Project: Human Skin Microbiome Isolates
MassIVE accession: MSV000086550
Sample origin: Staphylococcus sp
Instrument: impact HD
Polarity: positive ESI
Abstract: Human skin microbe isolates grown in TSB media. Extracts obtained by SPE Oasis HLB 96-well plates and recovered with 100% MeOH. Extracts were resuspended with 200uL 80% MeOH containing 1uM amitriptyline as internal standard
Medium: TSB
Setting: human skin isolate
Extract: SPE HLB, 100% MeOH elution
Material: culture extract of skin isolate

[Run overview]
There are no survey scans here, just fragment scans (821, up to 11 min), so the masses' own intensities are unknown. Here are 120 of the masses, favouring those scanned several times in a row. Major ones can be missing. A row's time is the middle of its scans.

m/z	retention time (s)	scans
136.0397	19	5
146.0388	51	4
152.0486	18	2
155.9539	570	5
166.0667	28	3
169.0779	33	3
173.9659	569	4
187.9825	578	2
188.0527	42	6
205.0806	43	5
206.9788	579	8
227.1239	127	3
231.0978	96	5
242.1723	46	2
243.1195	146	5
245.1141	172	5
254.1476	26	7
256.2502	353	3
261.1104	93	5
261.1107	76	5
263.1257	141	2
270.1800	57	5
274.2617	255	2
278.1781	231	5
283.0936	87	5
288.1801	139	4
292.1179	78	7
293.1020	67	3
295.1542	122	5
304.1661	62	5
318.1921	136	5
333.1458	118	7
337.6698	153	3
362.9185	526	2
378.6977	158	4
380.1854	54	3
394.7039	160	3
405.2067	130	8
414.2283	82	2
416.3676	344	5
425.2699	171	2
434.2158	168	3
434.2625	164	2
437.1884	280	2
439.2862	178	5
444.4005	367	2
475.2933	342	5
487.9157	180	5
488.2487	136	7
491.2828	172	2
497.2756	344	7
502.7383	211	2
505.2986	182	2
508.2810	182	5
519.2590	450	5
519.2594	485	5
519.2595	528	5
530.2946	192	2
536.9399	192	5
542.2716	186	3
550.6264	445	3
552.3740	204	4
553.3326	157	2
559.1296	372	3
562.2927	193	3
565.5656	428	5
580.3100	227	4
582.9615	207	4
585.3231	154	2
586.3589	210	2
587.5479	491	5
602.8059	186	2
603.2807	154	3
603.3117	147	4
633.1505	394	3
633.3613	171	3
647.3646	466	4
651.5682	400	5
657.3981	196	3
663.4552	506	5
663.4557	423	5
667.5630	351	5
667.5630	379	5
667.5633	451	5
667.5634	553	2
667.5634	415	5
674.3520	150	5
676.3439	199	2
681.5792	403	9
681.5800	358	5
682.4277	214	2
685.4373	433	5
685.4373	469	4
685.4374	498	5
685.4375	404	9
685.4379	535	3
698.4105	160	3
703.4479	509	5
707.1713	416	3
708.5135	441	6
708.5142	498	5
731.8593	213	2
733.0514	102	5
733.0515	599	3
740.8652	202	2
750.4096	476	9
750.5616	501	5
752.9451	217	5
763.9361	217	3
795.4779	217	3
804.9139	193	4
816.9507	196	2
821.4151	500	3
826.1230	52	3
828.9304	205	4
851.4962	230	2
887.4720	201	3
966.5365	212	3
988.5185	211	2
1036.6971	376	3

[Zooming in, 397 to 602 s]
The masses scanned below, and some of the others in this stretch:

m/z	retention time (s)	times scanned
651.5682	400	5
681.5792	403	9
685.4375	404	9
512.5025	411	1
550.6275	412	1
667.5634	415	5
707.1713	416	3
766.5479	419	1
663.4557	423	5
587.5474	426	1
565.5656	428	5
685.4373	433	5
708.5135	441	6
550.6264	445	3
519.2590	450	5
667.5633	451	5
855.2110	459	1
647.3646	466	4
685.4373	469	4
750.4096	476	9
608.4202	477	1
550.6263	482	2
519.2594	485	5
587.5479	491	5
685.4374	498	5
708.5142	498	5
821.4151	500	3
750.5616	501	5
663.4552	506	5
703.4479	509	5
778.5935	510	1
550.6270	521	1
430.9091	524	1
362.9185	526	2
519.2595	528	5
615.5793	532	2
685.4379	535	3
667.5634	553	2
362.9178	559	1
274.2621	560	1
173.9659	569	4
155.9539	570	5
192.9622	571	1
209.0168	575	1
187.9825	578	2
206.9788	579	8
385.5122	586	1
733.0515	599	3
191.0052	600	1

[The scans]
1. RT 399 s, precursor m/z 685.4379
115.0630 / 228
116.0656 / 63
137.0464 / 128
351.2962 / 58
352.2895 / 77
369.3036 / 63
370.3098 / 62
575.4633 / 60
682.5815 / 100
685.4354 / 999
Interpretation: Best ion formula, uncertain: C42H63NaO4P+. A better scan would help confirm this.

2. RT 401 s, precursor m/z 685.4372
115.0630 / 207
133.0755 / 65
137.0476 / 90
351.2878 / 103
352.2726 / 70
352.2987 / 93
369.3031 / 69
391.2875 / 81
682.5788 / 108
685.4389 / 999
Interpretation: Best ion formula, uncertain: C42H63NaO4P+. A better scan would help confirm this.

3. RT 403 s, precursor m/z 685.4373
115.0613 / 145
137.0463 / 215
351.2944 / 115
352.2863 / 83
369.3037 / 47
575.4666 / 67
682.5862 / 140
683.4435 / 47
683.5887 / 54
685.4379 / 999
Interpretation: Best ion formula, uncertain: C42H63NaO4P+. A better scan would help confirm this.

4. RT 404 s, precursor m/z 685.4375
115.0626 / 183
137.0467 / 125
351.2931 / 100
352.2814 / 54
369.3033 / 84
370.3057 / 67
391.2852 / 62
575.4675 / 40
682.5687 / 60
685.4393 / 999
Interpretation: Best ion formula, uncertain: C42H63NaO4P+. A better scan would help confirm this.

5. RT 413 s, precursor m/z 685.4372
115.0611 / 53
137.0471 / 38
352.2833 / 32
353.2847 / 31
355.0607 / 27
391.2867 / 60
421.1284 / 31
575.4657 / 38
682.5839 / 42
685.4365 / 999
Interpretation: Best ion formula, uncertain: C42H63NaO4P+. This ion alone may not settle the call.

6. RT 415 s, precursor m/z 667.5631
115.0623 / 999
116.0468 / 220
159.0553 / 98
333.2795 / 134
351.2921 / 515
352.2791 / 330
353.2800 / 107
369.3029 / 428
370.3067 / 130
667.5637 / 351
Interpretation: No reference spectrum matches. Candidate ion formulas, none certain: C39H75N2O6+, score 0.84. If right, neutral C39H74N2O6, [M+H]+. If C39H75N2O6+: assigned ions: 333.2795 C22H37O2+, 159.0553 C9H7N2O+.

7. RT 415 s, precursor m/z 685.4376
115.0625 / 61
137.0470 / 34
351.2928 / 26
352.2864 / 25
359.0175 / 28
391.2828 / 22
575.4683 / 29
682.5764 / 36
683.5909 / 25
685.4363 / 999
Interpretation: Best ion formula, uncertain: C42H63NaO4P+. This ion alone may not settle the call.

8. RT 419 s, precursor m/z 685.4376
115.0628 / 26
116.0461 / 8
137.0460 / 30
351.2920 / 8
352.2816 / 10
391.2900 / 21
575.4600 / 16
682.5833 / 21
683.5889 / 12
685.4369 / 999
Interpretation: The ion is C42H63NaO4P+. This ion alone may not settle the call.

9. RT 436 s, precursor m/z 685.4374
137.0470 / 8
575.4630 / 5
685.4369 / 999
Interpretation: Best ion formula, uncertain: C37H67O7P2+. A better scan would help confirm this.

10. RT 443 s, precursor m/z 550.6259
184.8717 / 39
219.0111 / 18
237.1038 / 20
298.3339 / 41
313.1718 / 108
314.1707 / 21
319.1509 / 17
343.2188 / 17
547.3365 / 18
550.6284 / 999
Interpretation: Reads as inorganic or metal-containing ion. A better scan would help confirm this.

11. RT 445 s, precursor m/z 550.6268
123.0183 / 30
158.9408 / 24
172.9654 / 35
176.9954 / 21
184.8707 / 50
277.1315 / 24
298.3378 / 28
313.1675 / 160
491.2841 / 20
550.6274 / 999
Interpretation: Reads as inorganic or metal-containing ion. A better scan would help confirm this.

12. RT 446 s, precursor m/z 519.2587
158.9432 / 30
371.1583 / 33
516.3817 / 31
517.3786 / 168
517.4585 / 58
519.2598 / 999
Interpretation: Best ion formula, uncertain: C27H34F3N4O3+. A better scan would help confirm this.

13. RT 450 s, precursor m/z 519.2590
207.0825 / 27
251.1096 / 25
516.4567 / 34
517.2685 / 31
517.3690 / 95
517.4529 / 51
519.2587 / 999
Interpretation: Best ion formula, uncertain: C27H34F3N4O3+. A better scan would help confirm this.

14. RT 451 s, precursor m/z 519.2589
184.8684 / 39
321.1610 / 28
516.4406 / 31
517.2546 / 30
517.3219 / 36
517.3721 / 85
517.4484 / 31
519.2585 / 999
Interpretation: Best ion formula, uncertain: C27H34F3N4O3+.

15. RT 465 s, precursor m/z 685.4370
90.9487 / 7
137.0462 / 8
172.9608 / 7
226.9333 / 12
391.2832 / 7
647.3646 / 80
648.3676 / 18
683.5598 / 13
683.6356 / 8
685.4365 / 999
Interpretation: Best ion formula, uncertain: C42H63NaO4P+. This ion alone may not settle the call.

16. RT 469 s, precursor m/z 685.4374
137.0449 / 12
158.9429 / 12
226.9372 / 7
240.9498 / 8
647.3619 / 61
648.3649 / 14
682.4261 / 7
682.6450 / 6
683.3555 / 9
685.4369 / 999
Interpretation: Best ion formula, uncertain: C42H63NaO4P+. This ion alone may not settle the call.

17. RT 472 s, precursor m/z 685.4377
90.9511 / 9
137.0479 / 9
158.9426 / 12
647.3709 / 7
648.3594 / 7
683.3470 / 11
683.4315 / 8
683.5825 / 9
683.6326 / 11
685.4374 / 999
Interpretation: The ion is C42H63NaO4P+. This ion alone may not settle the call.

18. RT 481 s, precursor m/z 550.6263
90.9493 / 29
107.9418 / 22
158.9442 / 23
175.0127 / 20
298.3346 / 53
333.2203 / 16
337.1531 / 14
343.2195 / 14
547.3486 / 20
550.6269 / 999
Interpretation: Reads as inorganic or metal-containing ion. A better scan would help confirm this.

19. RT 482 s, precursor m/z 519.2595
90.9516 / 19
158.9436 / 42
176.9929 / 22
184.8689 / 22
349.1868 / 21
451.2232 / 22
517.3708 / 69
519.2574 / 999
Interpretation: Best ion formula, uncertain: C27H34F3N4O3+. A better scan would help confirm this.

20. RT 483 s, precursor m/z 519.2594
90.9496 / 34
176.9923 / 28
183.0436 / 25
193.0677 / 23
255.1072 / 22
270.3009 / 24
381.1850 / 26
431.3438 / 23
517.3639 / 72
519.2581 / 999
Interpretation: Best ion formula, uncertain: C27H34F3N4O3+. A better scan would help confirm this.

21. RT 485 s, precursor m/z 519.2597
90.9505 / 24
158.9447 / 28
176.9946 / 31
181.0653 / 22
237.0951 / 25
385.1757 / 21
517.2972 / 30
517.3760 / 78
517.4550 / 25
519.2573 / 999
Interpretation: Best ion formula, uncertain: C27H34F3N4O3+. A better scan would help confirm this.

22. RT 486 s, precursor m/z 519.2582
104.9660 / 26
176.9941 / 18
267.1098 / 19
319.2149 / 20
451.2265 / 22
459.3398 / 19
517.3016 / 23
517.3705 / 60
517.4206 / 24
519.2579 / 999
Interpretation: Best ion formula, uncertain: C26H40NaO9+. A better scan would help confirm this.

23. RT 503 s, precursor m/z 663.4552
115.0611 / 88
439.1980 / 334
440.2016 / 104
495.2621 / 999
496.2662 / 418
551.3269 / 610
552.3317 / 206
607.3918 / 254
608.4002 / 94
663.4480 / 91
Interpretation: The ion is C42H64O4P+. A better scan would help confirm this.

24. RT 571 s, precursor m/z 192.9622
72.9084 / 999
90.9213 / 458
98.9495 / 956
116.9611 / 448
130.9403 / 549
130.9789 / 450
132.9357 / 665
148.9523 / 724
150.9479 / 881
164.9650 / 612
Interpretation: Reads as inorganic or metal-containing ion.

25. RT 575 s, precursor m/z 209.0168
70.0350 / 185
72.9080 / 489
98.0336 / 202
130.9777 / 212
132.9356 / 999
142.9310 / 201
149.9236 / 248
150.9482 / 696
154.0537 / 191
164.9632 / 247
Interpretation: Reads as inorganic or metal-containing ion.

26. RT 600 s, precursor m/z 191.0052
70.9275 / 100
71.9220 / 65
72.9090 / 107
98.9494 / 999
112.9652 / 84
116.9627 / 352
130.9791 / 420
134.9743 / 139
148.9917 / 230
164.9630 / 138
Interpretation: Reads as inorganic or metal-containing ion.

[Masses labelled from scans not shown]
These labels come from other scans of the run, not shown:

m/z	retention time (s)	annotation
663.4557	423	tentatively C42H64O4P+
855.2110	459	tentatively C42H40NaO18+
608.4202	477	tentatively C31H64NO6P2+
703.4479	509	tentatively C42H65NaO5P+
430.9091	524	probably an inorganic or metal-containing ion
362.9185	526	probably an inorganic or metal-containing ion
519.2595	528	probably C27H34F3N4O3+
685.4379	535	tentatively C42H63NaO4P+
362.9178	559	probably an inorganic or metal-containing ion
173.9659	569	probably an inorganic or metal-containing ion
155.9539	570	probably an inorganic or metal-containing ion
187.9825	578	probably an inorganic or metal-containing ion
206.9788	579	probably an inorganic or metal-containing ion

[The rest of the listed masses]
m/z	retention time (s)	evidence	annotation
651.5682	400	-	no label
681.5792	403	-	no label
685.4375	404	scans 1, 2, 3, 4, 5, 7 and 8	tentatively C42H63NaO4P+
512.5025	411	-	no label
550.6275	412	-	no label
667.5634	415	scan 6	no label
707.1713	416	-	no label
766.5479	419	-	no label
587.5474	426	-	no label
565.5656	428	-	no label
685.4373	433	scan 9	tentatively C37H67O7P2+
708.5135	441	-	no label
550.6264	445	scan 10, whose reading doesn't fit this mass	no label
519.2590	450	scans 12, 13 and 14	tentatively C27H34F3N4O3+
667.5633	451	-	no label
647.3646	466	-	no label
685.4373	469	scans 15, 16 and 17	tentatively C42H63NaO4P+
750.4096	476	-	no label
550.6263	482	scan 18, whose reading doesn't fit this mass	no label
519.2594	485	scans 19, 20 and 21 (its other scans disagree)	tentatively C27H34F3N4O3+
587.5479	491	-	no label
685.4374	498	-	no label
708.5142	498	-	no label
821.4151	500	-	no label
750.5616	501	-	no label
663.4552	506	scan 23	probably C42H64O4P+
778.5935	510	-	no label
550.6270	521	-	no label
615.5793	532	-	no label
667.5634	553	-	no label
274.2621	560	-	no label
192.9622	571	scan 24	probably an inorganic or metal-containing ion
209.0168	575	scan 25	probably an inorganic or metal-containing ion
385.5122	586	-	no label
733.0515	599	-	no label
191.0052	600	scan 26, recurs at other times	probably an inorganic or metal-containing ion (perhaps background, or a peak's tail)